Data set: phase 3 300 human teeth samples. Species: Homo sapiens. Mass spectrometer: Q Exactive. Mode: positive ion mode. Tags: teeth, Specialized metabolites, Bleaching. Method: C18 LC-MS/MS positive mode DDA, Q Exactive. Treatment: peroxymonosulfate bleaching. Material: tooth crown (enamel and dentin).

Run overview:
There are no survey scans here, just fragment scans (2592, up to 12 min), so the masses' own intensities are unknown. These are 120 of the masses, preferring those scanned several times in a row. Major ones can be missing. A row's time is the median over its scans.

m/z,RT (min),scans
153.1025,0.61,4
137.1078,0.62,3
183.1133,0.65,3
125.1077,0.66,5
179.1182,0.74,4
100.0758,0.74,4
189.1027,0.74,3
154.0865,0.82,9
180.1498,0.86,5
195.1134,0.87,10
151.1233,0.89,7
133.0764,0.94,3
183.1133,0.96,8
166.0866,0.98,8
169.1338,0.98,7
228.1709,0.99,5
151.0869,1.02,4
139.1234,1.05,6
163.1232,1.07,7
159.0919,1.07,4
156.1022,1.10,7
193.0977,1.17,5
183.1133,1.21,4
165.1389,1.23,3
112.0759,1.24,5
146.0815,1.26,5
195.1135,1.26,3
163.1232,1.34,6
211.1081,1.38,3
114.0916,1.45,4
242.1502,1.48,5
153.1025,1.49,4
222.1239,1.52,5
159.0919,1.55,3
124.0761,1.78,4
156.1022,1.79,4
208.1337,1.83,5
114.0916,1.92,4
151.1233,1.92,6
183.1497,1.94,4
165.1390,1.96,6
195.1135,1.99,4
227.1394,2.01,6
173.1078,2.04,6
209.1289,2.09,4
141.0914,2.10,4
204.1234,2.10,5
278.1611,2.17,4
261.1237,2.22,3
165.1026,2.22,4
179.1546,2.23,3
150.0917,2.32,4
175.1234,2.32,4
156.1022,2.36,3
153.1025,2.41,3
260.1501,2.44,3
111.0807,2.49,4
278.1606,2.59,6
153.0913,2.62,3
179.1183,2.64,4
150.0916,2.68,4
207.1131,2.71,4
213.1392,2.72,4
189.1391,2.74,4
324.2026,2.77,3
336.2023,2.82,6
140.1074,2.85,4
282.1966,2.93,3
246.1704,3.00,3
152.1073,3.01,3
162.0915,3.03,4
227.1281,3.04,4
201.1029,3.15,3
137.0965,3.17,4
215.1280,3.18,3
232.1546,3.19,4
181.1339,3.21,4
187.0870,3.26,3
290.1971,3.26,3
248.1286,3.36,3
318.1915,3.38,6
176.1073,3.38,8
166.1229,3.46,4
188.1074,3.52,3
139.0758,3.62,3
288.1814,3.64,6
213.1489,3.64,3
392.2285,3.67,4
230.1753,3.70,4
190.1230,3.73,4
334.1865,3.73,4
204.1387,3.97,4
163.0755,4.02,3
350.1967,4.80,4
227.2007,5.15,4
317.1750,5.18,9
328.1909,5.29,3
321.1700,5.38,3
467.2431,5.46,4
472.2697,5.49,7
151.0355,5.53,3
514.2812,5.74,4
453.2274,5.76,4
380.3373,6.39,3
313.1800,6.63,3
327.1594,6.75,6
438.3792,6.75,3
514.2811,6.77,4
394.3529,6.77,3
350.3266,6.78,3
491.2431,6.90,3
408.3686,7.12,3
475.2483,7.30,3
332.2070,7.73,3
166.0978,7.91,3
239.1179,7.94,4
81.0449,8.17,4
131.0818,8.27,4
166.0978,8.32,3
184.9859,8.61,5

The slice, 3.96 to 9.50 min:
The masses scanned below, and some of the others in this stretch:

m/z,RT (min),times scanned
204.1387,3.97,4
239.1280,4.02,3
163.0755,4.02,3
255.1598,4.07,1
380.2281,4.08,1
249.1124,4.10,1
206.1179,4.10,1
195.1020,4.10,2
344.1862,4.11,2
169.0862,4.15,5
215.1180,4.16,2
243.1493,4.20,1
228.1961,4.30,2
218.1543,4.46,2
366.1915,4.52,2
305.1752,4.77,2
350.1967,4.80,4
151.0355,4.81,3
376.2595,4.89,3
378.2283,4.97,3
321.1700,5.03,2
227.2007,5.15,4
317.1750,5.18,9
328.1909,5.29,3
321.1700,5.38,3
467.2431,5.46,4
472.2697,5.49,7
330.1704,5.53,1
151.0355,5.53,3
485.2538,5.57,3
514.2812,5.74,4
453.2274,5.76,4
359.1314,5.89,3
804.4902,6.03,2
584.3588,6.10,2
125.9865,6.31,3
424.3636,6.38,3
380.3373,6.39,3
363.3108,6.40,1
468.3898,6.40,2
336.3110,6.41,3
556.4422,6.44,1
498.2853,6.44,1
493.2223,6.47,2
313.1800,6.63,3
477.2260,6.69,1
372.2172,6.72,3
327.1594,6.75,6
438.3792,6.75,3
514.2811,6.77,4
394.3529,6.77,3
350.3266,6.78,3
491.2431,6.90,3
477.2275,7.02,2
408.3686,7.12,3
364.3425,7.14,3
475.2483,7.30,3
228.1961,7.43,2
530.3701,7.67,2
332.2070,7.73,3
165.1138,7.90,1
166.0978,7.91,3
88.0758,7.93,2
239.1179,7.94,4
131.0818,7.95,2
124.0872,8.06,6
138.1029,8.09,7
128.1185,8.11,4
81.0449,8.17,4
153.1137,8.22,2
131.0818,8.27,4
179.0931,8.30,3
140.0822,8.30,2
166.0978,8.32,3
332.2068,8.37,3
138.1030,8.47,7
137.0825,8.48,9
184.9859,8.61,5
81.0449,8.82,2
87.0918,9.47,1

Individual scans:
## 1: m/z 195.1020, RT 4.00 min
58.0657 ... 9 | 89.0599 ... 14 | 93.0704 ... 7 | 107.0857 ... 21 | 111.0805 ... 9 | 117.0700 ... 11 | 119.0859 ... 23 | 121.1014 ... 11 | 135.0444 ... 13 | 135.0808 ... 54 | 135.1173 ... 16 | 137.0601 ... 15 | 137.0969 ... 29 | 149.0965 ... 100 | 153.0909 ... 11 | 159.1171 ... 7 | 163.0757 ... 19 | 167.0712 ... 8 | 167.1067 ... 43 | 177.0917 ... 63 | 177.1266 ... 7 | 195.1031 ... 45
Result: Ion C11H15O3+, likely [M+H]+ of C11H14O3; structure open.
Peaks: 195.1031 = C11H15O3+ precursor; 177.0917 = C11H13O2+ (loss of H2O); 167.1067 = C10H15O2+ (loss of CO); 167.0712 = C9H11O3+ (loss of C2H4); 163.0757 = C10H11O2+ (loss of CH4O); 153.0909 = C9H13O2+ (loss of C2H2O); 149.0965 = C10H13O+ (loss of CH2O2); 137.0969 = C9H13O+ (loss of C2H2O2); 137.0601 = C8H9O2+ (loss of C3H6O); 135.0808 = C9H11O+ (loss of C2H4O2); 135.0444 = C8H7O2+ (loss of C3H8O); 121.1014 = C9H13+ (loss of C2H2O3); 119.0859 = C9H11+ (loss of C2H4O3); 117.0700 = C9H9+ (loss of C2H6O3); 111.0805 = C7H11O+ (loss of C4H4O2); 107.0857 = C8H11+ (loss of C3H4O3); 93.0704 = C7H9+

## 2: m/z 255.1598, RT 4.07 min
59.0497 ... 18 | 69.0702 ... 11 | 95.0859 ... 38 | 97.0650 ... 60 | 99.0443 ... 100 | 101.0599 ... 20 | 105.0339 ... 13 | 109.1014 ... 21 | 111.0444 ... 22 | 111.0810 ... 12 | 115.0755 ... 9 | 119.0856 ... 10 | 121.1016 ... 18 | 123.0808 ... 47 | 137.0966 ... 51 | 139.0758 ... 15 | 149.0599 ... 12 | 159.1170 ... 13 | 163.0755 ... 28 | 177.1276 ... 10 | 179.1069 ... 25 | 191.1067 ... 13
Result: Ion C14H23O4+, likely [M+H]+ of C14H22O4; structure open.
Peaks: 191.1067 = C12H15O2+; 179.1069 = C11H15O2+ (loss of C3H8O2); 177.1276 = C12H17O+ (loss of C2H6O3); 159.1170 = C12H15+; 139.0758 = C8H11O2+; 137.0966 = C9H13O+; 123.0808 = C8H11O+; 121.1016 = C9H13+; 119.0856 = C9H11+; 115.0755 = C6H11O2+; 111.0810 = C7H11O+; 111.0444 = C6H7O2+; 109.1014 = C8H13+; 105.0339 = C7H5O+; 101.0599 = C5H9O2+; 99.0443 = C5H7O2+; 97.0650 = C6H9O+; 95.0859 = C7H11+; 69.0702 = C5H9+; 59.0497 = C3H7O+

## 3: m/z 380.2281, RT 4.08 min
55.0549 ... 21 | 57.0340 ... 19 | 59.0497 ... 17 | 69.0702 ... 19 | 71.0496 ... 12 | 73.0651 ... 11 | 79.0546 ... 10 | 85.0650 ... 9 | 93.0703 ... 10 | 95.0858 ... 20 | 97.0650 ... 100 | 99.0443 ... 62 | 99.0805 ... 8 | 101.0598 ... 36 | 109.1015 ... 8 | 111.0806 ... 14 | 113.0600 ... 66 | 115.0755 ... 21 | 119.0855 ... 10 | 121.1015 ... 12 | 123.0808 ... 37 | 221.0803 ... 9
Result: Ion C17H34NO8+, likely [M+NH4]+ of C17H30O8; structure open.
Peaks: 123.0808 = C8H11O+; 121.1015 = C9H13+; 119.0855 = C9H11+; 115.0755 = C6H11O2+; 113.0600 = C6H9O2+; 111.0806 = C7H11O+; 109.1015 = C8H13+; 101.0598 = C5H9O2+; 99.0805 = C6H11O+; 99.0443 = C5H7O2+; 97.0650 = C6H9O+; 95.0858 = C7H11+; 93.0703 = C7H9+; 85.0650 = C5H9O+; 79.0546 = C6H7+; 73.0651 = C4H9O+; 71.0496 = C4H7O+; 69.0702 = C5H9+; 59.0497 = C3H7O+; 57.0340 = C3H5O+; 55.0549 = C4H7+

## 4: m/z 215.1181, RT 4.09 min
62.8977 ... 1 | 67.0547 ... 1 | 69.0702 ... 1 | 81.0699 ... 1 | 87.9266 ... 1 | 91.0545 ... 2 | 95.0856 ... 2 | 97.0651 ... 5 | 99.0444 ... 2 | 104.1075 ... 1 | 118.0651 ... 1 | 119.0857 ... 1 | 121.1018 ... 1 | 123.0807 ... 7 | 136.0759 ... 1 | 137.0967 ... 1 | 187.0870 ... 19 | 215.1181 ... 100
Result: Ion C13H15N2O+, likely [M+H]+ of C13H14N2O; structure open.
Peaks: 215.1181 = C13H15N2O+ precursor; 187.0870 = C11H11N2O+ (loss of C2H4); 137.0967 = C9H13O+ (loss of C4H2N2); 136.0759 = C8H10NO+ (loss of C5H5N); 123.0807 = C8H11O+ (loss of C5H4N2); 121.1018 = C9H13+ (loss of C4H2N2O); 119.0857 = C9H11+ (loss of C4H4N2O); 118.0651 = C8H8N+ (loss of C5H7NO); 97.0651 = C6H9O+; 95.0856 = C7H11+; 91.0545 = C7H7+; 81.0699 = C6H9+; 69.0702 = C5H9+; 67.0547 = C5H7+

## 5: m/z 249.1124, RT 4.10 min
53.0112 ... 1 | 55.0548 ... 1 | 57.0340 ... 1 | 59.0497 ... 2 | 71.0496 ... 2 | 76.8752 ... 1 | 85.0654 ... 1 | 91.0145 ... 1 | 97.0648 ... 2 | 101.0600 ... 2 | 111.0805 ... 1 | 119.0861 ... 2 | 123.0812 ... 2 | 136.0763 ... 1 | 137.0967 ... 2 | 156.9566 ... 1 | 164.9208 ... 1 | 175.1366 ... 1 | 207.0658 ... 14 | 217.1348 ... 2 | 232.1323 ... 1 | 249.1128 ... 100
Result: Ion formula probably C14H17O4+.
Peaks: 249.1128 = C14H17O4+ precursor; 207.0658 = C11H11O4+ (loss of C3H6); 137.0967 = C9H13O+; 123.0812 = C8H11O+; 119.0861 = C9H11+; 111.0805 = C7H11O+; 101.0600 = C5H9O2+; 97.0648 = C6H9O+; 85.0654 = C5H9O+; 71.0496 = C4H7O+; 59.0497 = C3H7O+; 57.0340 = C3H5O+; 55.0548 = C4H7+

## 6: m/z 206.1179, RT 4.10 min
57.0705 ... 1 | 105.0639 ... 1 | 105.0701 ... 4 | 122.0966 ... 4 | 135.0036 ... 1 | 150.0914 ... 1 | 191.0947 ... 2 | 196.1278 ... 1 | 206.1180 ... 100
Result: Composition C12H16NO2+; not identified further.
Peaks: 206.1180 = C12H16NO2+ precursor; 191.0947 = C11H13NO2+•; 150.0914 = C9H12NO+ (loss of C3H4O); 122.0966 = C8H12N+ (loss of C4H4O2); 105.0701 = C8H9+; 57.0705 = C4H9+

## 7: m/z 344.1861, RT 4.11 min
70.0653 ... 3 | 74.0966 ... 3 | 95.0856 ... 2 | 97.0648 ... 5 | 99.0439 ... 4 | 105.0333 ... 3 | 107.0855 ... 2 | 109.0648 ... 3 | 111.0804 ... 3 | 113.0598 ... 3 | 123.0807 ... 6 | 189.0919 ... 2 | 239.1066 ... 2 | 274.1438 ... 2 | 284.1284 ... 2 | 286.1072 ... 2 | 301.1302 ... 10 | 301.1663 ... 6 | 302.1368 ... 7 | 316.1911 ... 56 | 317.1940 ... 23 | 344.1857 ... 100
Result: Composition C20H26NO4+; not identified further.
Peaks: 344.1857 = C20H26NO4+ precursor; 316.1911 = C19H26NO3+ (loss of CO); 286.1072 = C16H16NO4+ (loss of C4H10); 284.1284 = C17H18NO3+ (loss of C3H8O); 274.1438 = C16H20NO3+ (loss of C4H6O); 239.1066 = C16H15O2+; 123.0807 = C8H11O+; 113.0598 = C6H9O2+; 111.0804 = C7H11O+; 109.0648 = C7H9O+; 107.0855 = C8H11+; 105.0333 = C7H5O+; 99.0439 = C5H7O2+; 97.0648 = C6H9O+; 95.0856 = C7H11+; 74.0966 = C4H12N+; 70.0653 = C4H8N+

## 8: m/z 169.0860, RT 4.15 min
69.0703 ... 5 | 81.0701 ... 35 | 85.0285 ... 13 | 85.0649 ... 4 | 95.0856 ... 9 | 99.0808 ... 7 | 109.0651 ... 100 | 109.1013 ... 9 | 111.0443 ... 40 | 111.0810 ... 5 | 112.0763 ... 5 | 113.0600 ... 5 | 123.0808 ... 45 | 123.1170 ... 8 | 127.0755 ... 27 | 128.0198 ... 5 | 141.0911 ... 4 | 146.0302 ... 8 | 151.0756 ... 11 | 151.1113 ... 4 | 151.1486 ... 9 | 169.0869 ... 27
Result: Composition C9H13O3+; not identified further.
Peaks: 169.0869 = C9H13O3+ precursor; 151.0756 = C9H11O2+ (loss of H2O); 141.0911 = C8H13O2+ (loss of CO); 127.0755 = C7H11O2+ (loss of C2H2O); 123.0808 = C8H11O+ (loss of CH2O2); 113.0600 = C6H9O2+ (loss of C3H4O); 111.0810 = C7H11O+ (loss of C2H2O2); 111.0443 = C6H7O2+ (loss of C3H6O); 109.0651 = C7H9O+ (loss of C2H4O2); 99.0808 = C6H11O+ (loss of C3H2O2); 95.0856 = C7H11+ (loss of C2H2O3); 85.0649 = C5H9O+ (loss of C4H4O2); 85.0285 = C4H5O2+ (loss of C5H8O); 81.0701 = C6H9+ (loss of C3H4O3); 69.0703 = C5H9+

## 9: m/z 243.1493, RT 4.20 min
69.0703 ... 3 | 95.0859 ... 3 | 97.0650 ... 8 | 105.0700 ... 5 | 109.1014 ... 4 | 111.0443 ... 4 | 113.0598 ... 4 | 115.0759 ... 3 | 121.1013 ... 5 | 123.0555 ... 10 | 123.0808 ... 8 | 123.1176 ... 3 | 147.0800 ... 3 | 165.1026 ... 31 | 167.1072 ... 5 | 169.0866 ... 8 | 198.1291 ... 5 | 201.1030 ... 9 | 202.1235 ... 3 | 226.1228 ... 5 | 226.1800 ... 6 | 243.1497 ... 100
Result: Ion C15H19N2O+, likely [M+H]+ of C15H18N2O; structure open.
Peaks: 243.1497 = C15H19N2O+ precursor; 226.1228 = C15H16NO+ (loss of NH3); 202.1235 = C13H16NO+ (loss of C2H3N); 201.1030 = C12H13N2O+ (loss of C3H6); 198.1291 = C14H16N+ (loss of CH3NO); 165.1026 = C9H13N2O+ (loss of C6H6); 147.0800 = C10H11O+ (loss of C5H8N2); 123.1176 = C9H15+; 123.0808 = C8H11O+; 123.0555 = C6H7N2O+; 121.1013 = C9H13+; 109.1014 = C8H13+; 105.0700 = C8H9+; 97.0650 = C6H9O+; 95.0859 = C7H11+; 69.0703 = C5H9+

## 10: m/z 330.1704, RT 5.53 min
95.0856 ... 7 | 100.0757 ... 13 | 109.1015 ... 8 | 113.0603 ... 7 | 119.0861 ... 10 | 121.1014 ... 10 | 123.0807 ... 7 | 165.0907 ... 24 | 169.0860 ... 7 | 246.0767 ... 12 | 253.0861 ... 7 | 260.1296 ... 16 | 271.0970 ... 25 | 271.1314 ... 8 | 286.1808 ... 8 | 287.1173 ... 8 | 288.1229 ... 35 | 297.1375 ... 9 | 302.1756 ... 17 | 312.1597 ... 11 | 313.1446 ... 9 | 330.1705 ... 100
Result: Ion C19H24NO4+, likely [M+H]+ of C19H23NO4; structure open.
Peaks: 330.1705 = C19H24NO4+ precursor; 313.1446 = C19H21O4+ (loss of NH3); 312.1597 = C19H22NO3+ (loss of H2O); 302.1756 = C18H24NO3+ (loss of CO); 297.1375 = C18H19NO3+•; 288.1229 = C16H18NO4+ (loss of C3H6); 286.1808 = C18H24NO2+ (loss of CO2); 271.0970 = C16H15O4+ (loss of C3H9N); 260.1296 = C15H18NO3+ (loss of C4H6O); 253.0861 = C16H13O3+; 246.0767 = C13H12NO4+ (loss of C6H12); 169.0860 = C9H13O3+; 165.0907 = C10H13O2+; 123.0807 = C8H11O+; 121.1014 = C9H13+; 119.0861 = C9H11+; 113.0603 = C6H9O2+; 109.1015 = C8H13+; 100.0757 = C5H10NO+; 95.0856 = C7H11+

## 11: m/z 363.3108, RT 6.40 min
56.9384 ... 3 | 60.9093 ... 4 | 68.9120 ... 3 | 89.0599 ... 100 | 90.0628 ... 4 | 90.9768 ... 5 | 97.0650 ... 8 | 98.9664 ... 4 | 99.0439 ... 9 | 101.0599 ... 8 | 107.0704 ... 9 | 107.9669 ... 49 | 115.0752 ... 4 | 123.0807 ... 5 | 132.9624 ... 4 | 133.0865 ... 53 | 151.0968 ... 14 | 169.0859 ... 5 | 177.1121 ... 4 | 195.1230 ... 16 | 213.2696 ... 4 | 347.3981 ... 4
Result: Tentatively 3,6,9,12-Tetraoxatetracosan-1-ol, CCCCCCCCCCCCOCCOCCOCCOCCO or a related isomer (C20H42O5, [M+H]+). Class: Organooxygen compounds.
Peaks: 195.1230 = C8H19O5+; 151.0968 = C6H15O4+; 123.0807 = C8H11O+; 115.0752 = C6H11O2+; 107.0704 = C4H11O3+; 101.0599 = C5H9O2+; 99.0439 = C5H7O2+; 97.0650 = C6H9O+

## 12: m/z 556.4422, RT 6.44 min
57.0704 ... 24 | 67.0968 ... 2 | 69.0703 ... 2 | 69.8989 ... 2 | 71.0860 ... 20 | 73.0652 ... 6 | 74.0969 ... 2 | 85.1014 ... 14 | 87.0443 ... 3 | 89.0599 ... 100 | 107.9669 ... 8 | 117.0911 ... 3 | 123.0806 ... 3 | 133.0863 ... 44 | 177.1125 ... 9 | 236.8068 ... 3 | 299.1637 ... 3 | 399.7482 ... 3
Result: Likely Octaethylene glycol monododecyl ether, CCCCCCCCCCCCOCCOCCOCCOCCOCCOCCOCCOCCO or a close isomer (C28H58O9, [M+NH4]+). Class: Organooxygen compounds.
Peaks: 177.1125 = C8H17O4+; 133.0863 = C6H13O3+; 89.0599 = C4H9O2+; 85.1014 = C6H13+; 73.0652 = C4H9O+; 71.0860 = C5H11+; 57.0704 = C4H9+

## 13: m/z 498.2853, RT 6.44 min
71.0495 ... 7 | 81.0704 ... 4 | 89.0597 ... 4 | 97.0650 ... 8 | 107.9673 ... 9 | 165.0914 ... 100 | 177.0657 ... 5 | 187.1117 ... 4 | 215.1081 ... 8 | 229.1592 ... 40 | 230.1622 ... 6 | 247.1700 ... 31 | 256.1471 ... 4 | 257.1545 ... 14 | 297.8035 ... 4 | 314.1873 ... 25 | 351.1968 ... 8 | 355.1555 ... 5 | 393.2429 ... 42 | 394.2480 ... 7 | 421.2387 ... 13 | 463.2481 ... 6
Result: Ion C29H40NO6+, likely [M+NH4]+ of C29H36O6; structure open.
Peaks: 463.2481 = C29H35O5+ (loss of H2O + NH3); 421.2387 = C27H33O4+ (loss of C2H7NO2); 393.2429 = C26H33O3+; 355.1555 = C21H23O5+; 351.1968 = C23H27O3+; 257.1545 = C17H21O2+; 247.1700 = C16H23O2+; 229.1592 = C16H21O+; 215.1081 = C14H15O2+; 187.1117 = C13H15O+; 165.0914 = C10H13O2+; 97.0650 = C6H9O+; 71.0495 = C4H7O+

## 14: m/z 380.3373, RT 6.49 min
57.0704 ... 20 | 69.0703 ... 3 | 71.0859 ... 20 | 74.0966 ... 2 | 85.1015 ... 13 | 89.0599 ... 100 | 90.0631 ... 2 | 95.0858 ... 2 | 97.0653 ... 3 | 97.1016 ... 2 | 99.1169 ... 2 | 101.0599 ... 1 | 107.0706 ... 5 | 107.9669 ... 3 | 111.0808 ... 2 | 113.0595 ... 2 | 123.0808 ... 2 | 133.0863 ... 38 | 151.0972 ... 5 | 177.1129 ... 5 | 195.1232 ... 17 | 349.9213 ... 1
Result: Appears at about the same time as scan 11, and the two masses fit one molecule, C20H42O5, as [M+H]+ there and [M+NH4]+ here. Likely 3,6,9,12-Tetraoxatetracosan-1-ol, CCCCCCCCCCCCOCCOCCOCCOCCO or a close isomer (C20H42O5, [M+NH4]+).
Peaks: 195.1232 = C8H19O5+; 151.0972 = C6H15O4+; 107.0706 = C4H11O3+; 85.1015 = C6H13+; 71.0859 = C5H11+; 57.0704 = C4H9+

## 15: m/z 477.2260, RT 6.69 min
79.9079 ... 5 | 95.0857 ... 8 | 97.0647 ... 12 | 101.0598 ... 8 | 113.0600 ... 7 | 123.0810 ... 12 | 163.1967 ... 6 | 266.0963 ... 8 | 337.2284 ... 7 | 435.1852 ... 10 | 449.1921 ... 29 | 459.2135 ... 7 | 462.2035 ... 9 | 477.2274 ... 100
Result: Fragments with one fitting formula: 123.0810 C8H11O+, 113.0600 C6H9O2+, 101.0598 C5H9O2+, 97.0647 C6H9O+, 95.0857 C7H11+.

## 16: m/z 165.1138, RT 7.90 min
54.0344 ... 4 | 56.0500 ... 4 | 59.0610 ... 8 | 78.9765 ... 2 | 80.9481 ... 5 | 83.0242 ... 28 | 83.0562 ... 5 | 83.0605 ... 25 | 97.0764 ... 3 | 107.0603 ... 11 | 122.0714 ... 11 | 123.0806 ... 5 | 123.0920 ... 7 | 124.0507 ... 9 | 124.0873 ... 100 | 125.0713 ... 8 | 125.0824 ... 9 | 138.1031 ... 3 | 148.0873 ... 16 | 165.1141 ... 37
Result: Composition C8H13N4+; not identified further.
Peaks: 165.1141 = C8H13N4+ precursor; 148.0873 = C8H10N3+ (loss of NH3); 125.0824 = C5H9N4+ (loss of C3H4); 124.0873 = C6H10N3+ (loss of C2H3N); 123.0920 = C7H11N2+ (loss of CH2N2); 122.0714 = C6H8N3+ (loss of C2H5N); 107.0603 = C6H7N2+ (loss of C2H6N2); 83.0605 = C4H7N2+ (loss of C4H6N2); 59.0610 = C2H7N2+

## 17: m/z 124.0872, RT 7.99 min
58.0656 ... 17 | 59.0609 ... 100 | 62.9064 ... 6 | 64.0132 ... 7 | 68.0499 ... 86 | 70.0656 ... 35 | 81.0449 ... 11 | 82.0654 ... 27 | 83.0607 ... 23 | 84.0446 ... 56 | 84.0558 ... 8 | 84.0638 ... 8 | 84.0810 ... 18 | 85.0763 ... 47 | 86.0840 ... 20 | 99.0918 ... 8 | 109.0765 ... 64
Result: Composition C6H10N3+; not identified further.
Peaks: 85.0763 = C4H9N2+ (loss of C2HN); 84.0810 = C5H10N+ (loss of CN2); 84.0558 = C3H6N3+ (loss of C3H4); 83.0607 = C4H7N2+ (loss of C2H3N); 82.0654 = C5H8N+ (loss of CH2N2); 81.0449 = C4H5N2+ (loss of C2H5N); 70.0656 = C4H8N+ (loss of C2H2N2); 68.0499 = C4H6N+ (loss of C2H4N2); 59.0609 = C2H7N2+ (loss of C4H3N); 58.0656 = C3H8N+ (loss of C3H2N2)

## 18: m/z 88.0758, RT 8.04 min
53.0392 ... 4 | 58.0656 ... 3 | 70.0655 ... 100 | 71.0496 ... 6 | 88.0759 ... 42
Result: Ion C4H10NO+, likely [M+H]+ of C4H9NO; structure open.
Peaks: 88.0759 = C4H10NO+ precursor; 71.0496 = C4H7O+ (loss of NH3); 70.0655 = C4H8N+ (loss of H2O); 53.0392 = C4H5+ (loss of H2O + NH3)
Structure candidates for C4H9NO [M+H]+, most likely first: 3-iminobutan-2-ol, CC(=N)C(C)O: 0.07; 4-iminobutan-2-ol, CC(O)CC=N: 0.07; 4-iminobutan-1-ol, N=CCCCO: 0.05; none of these: 0.81

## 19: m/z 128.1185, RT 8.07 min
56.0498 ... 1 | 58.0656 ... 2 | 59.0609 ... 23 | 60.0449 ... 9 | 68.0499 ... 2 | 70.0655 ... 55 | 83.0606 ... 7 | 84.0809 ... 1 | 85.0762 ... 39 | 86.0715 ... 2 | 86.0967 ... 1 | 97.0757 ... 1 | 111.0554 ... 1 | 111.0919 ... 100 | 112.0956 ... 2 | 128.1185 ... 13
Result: Composition C6H14N3+; not identified further.
Peaks: 128.1185 = C6H14N3+ precursor; 111.0919 = C6H11N2+ (loss of NH3); 85.0762 = C4H9N2+ (loss of C2H5N); 83.0606 = C4H7N2+ (loss of C2H7N); 70.0655 = C4H8N+ (loss of C2H6N2); 59.0609 = C2H7N2+ (loss of C4H7N)
Structure candidates for C6H13N3 [M+H]+, most likely first: 2-(2-methyl-4,5-dihydroimidazol-1-yl)ethanamine, CC1=NCCN1CCN: 0.10; none of these: 0.90

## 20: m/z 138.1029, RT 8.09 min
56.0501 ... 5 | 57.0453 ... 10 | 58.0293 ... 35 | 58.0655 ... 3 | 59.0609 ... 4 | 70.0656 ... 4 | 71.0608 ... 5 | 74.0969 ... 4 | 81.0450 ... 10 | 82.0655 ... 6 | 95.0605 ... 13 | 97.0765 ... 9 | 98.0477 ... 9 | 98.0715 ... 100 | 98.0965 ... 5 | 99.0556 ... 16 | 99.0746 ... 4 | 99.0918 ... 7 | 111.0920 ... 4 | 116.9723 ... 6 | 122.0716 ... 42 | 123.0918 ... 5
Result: Composition C7H12N3+; not identified further.
Peaks: 122.0716 = C6H8N3+ (loss of CH4); 99.0918 = C5H11N2+ (loss of C2HN); 98.0965 = C6H12N+ (loss of CN2); 98.0715 = C4H8N3+ (loss of C3H4); 97.0765 = C5H9N2+ (loss of C2H3N); 95.0605 = C5H7N2+ (loss of C2H5N); 82.0655 = C5H8N+ (loss of C2H4N2); 81.0450 = C4H5N2+ (loss of C3H7N); 71.0608 = C3H7N2+ (loss of C4H5N); 70.0656 = C4H8N+ (loss of C3H4N2); 57.0453 = C2H5N2+ (loss of C5H7N); 56.0501 = C3H6N+ (loss of C4H6N2)

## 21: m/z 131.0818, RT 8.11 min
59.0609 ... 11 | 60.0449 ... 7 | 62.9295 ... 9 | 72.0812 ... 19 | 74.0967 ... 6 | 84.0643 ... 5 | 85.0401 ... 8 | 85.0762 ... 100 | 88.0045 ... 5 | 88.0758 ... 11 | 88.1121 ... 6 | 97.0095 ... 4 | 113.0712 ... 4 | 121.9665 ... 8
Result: Ion C5H11N2O2+, likely [M+H]+ of C5H10N2O2; structure open. Class: Carboxylic acids and derivatives.
Peaks: 113.0712 = C5H9N2O+ (loss of H2O); 88.0758 = C4H10NO+ (loss of HNCO); 85.0762 = C4H9N2+ (loss of CH2O2); 85.0401 = C3H5N2O+ (loss of C2H6O); 72.0812 = C4H10N+ (loss of CHNO2); 60.0449 = C2H6NO+ (loss of C3H5NO); 59.0609 = C2H7N2+ (loss of C3H4O2)
Structure candidates for C5H10N2O2 [M+H]+, most likely first: O=C(O)C1CCCNN1: 0.20; 1-amino-l-proline, NN1CCCC1C(=O)O: 0.06; piperazine-2-carboxylic acid, O=C(O)C1CNCCN1: 0.05; none of these: 0.69

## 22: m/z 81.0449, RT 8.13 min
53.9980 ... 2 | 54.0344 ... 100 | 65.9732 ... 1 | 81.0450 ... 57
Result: Composition C4H5N2+; not identified further. May be an in-source fragment.
Peaks: 81.0450 = C4H5N2+ precursor; 54.0344 = C3H4N+ (loss of HCN)

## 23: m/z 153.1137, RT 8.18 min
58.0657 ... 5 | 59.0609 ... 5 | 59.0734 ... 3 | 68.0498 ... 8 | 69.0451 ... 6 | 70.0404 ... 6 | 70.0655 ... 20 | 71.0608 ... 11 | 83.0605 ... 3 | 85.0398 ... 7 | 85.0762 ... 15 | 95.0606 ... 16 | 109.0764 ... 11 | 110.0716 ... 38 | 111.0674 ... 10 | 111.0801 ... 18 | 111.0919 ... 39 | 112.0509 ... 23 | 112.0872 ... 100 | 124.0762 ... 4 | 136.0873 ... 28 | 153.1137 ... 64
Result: Composition C7H13N4+; not identified further.
Peaks: 153.1137 = C7H13N4+ precursor; 136.0873 = C7H10N3+ (loss of NH3); 112.0872 = C5H10N3+ (loss of C2H3N); 111.0919 = C6H11N2+ (loss of CH2N2); 111.0674 = C4H7N4+ (loss of C3H6); 110.0716 = C5H8N3+ (loss of C2H5N); 109.0764 = C6H9N2+ (loss of CH4N2); 95.0606 = C5H7N2+ (loss of C2H6N2); 85.0762 = C4H9N2+ (loss of C3H4N2); 71.0608 = C3H7N2+ (loss of C4H6N2); 70.0655 = C4H8N+ (loss of C3H5N3); 69.0451 = C3H5N2+ (loss of C4H8N2); 68.0498 = C4H6N+ (loss of C3H7N3); 59.0609 = C2H7N2+ (loss of C5H6N2); 58.0657 = C3H8N+ (loss of C4H5N3)

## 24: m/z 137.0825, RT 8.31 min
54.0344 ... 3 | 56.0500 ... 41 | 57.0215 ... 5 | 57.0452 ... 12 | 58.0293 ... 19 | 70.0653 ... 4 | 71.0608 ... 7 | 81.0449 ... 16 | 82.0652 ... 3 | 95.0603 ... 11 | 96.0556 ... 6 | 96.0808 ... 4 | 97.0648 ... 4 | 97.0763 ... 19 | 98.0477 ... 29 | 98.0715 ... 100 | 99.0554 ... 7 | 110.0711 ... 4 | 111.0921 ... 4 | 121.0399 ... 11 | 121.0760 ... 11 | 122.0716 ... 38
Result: Composition C6H9N4+; not identified further.
Peaks: 98.0715 = C4H8N3+ (loss of C2HN); 97.0763 = C5H9N2+ (loss of CN2); 96.0556 = C4H6N3+ (loss of C2H3N); 95.0603 = C5H7N2+ (loss of CH2N2); 81.0449 = C4H5N2+ (loss of C2H4N2); 71.0608 = C3H7N2+ (loss of C3H2N2); 57.0452 = C2H5N2+ (loss of C4H4N2); 56.0500 = C3H6N+ (loss of C3H3N3)

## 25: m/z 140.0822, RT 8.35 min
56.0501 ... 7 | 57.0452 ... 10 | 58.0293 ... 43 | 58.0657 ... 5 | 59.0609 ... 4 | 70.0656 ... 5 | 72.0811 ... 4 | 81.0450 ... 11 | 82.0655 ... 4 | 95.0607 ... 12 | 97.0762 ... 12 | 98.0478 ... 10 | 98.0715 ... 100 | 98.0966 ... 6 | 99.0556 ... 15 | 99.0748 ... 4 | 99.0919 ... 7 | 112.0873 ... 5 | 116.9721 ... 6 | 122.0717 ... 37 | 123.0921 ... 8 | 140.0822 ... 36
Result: Ion C6H10N3O+, likely [M+H]+ of C6H9N3O; structure open.
Peaks: 140.0822 = C6H10N3O+ precursor; 122.0717 = C6H8N3+ (loss of H2O); 112.0873 = C5H10N3+ (loss of CO); 99.0556 = C4H7N2O+ (loss of C2H3N); 98.0715 = C4H8N3+ (loss of C2H2O); 97.0762 = C5H9N2+ (loss of HNCO); 95.0607 = C5H7N2+ (loss of CH3NO); 82.0655 = C5H8N+ (loss of CH2N2O); 81.0450 = C4H5N2+ (loss of C2H5NO); 70.0656 = C4H8N+ (loss of C2H2N2O); 59.0609 = C2H7N2+ (loss of C4H3NO); 58.0657 = C3H8N+ (loss of C3H2N2O); 58.0293 = C2H4NO+ (loss of C4H6N2); 57.0452 = C2H5N2+ (loss of C4H5NO); 56.0501 = C3H6N+ (loss of C3H4N2O)

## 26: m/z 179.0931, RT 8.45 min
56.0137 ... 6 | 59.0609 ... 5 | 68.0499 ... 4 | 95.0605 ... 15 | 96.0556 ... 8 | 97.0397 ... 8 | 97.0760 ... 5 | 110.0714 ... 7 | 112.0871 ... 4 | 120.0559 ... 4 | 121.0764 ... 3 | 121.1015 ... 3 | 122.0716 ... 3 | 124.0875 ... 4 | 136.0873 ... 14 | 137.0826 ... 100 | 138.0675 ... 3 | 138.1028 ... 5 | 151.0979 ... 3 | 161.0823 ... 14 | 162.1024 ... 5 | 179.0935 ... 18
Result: Composition C8H11N4O+; not identified further.
Peaks: 179.0935 = C8H11N4O+ precursor; 161.0823 = C8H9N4+ (loss of H2O); 137.0826 = C6H9N4+ (loss of C2H2O); 136.0873 = C7H10N3+ (loss of HNCO); 120.0559 = C6H6N3+ (loss of C2H5NO); 112.0871 = C5H10N3+ (loss of C3HNO); 110.0714 = C5H8N3+ (loss of C3H3NO); 97.0760 = C5H9N2+ (loss of C3H2N2O); 97.0397 = C4H5N2O+ (loss of C4H6N2); 96.0556 = C4H6N3+ (loss of C4H5NO); 95.0605 = C5H7N2+ (loss of C3H4N2O); 59.0609 = C2H7N2+; 56.0137 = C2H2NO+

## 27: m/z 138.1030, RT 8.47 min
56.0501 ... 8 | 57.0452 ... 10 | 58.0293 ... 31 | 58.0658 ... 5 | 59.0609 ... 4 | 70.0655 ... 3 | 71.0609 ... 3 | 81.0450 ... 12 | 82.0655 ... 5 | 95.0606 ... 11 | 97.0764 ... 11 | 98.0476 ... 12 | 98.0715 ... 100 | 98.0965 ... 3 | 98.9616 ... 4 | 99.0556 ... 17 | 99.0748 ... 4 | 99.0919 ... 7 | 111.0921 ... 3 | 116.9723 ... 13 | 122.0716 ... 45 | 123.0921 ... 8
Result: Composition C7H12N3+; not identified further.
Peaks: 122.0716 = C6H8N3+ (loss of CH4); 99.0919 = C5H11N2+ (loss of C2HN); 98.0715 = C4H8N3+ (loss of C3H4); 97.0764 = C5H9N2+ (loss of C2H3N); 95.0606 = C5H7N2+ (loss of C2H5N); 82.0655 = C5H8N+ (loss of C2H4N2); 81.0450 = C4H5N2+ (loss of C3H7N); 58.0658 = C3H8N+ (loss of C4H4N2); 57.0452 = C2H5N2+ (loss of C5H7N); 56.0501 = C3H6N+ (loss of C4H6N2)

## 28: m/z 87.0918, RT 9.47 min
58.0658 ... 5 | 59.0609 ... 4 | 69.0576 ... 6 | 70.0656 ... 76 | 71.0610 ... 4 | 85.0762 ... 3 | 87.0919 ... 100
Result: [M+H]+ of C4H10N2; best candidate, uncertain: Piperazine, C1CNCCN1.
Peaks: 87.0919 = C4H11N2+ precursor; 71.0610 = C3H7N2+ (loss of CH4); 70.0656 = C4H8N+ (loss of NH3); 59.0609 = C2H7N2+ (loss of C2H4); 58.0658 = C3H8N+ (loss of CH3N)
Structure candidates for C4H10N2 [M+H]+, most likely first: Piperazine, C1CNCCN1: 0.68; pyrrolidin-3-amine, NC1CCNC1: 0.04; none of these: 0.28

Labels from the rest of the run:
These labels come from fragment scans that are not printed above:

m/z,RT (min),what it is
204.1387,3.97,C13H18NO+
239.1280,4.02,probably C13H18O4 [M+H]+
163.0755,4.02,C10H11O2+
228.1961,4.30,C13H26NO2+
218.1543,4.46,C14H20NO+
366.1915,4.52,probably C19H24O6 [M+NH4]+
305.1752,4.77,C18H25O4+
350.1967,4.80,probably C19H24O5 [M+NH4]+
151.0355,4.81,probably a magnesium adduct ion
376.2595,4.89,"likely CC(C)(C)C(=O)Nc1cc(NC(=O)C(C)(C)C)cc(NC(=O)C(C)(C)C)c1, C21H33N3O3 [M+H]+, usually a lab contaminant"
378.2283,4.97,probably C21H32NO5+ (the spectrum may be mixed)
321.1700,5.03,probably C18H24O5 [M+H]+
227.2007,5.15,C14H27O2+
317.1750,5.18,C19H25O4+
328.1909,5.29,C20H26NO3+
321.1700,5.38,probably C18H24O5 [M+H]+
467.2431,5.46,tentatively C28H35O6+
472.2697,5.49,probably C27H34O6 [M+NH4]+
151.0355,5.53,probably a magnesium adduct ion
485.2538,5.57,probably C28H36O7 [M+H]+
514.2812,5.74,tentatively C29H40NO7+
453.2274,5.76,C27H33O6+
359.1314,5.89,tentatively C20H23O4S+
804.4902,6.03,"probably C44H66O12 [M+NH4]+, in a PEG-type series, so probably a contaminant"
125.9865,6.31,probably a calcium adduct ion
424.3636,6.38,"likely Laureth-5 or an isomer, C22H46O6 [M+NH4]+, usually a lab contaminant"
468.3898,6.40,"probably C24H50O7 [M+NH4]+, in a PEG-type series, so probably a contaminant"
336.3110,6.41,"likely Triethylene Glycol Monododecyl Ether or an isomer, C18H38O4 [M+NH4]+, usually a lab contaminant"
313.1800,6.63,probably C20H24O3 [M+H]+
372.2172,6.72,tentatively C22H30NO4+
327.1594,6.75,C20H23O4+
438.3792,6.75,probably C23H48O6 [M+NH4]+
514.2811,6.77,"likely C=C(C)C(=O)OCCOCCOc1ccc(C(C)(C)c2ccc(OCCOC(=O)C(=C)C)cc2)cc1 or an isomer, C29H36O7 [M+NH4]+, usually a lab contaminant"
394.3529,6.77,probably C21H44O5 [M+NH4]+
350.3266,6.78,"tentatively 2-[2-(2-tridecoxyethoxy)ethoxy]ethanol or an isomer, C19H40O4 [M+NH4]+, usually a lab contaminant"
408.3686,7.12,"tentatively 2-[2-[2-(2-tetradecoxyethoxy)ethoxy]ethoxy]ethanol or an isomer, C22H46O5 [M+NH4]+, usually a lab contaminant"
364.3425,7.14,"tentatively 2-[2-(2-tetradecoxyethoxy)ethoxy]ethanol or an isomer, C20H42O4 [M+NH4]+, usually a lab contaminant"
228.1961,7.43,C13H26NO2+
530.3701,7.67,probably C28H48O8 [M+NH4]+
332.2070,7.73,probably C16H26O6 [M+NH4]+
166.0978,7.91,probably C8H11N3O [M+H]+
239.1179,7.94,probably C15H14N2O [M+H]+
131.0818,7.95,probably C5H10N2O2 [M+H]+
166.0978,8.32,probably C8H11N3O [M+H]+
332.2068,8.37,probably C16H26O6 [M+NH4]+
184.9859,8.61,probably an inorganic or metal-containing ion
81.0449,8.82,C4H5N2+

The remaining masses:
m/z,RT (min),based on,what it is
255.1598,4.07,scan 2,probably C14H22O4 [M+H]+
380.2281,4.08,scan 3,probably C17H30O8 [M+NH4]+
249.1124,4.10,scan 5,tentatively C14H17O4+
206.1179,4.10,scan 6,C12H16NO2+
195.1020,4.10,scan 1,probably C11H14O3 [M+H]+
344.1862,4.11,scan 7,C20H26NO4+
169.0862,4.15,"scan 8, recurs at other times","C9H13O3+ (perhaps background, or a peak's tail)"
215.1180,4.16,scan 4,probably C13H14N2O [M+H]+
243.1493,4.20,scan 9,probably C15H18N2O [M+H]+
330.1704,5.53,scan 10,probably C19H23NO4 [M+H]+
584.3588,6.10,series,"probably a PEG-type polymer or detergent, one of a series 44.026 Da apart in neutral mass"
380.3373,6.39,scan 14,"likely 3,6,9,12-Tetraoxatetracosan-1-ol or an isomer, C20H42O5 [M+NH4]+, usually a lab contaminant"
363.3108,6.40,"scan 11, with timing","probably [M+H]+ of the molecule that gives 380.3373 (likely 3,6,9,12-Tetraoxatetracosan-1-ol or an isomer), usually a lab contaminant"
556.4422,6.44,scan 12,"likely Octaethylene glycol monododecyl ether or an isomer, C28H58O9 [M+NH4]+, usually a lab contaminant"
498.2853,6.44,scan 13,probably C29H36O6 [M+NH4]+
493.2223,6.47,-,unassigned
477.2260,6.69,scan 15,unassigned
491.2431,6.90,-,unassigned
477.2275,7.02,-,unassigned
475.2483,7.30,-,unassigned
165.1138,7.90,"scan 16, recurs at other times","C8H13N4+ (perhaps background, or a peak's tail)"
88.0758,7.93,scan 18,probably C4H9NO [M+H]+
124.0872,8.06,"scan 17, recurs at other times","C6H10N3+ (perhaps background, or a peak's tail)"
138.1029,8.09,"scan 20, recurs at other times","C7H12N3+ (perhaps background, or a peak's tail)"
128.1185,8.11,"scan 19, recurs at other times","C6H14N3+ (perhaps background, or a peak's tail)"
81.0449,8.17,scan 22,C4H5N2+
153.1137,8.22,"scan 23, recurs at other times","C7H13N4+ (perhaps background, or a peak's tail)"
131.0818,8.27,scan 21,probably C5H10N2O2 [M+H]+
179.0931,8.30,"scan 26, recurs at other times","C8H11N4O+ (perhaps background, or a peak's tail)"
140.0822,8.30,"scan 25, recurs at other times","probably C6H9N3O [M+H]+ (perhaps background, or a peak's tail)"
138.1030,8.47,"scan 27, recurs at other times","C7H12N3+ (perhaps background, or a peak's tail)"
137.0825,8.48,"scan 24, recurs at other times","C6H9N4+ (perhaps background, or a peak's tail)"
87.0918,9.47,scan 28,"tentatively Piperazine, C4H10N2 [M+H]+"

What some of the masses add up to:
- At 6.39 min, 2 masses probably come from one molecule, likely 3,6,9,12-Tetraoxatetracosan-1-ol or an isomer (C20H42O5), usually a lab contaminant: 380.3373 [M+NH4]+ and 363.3108 [M+H]+.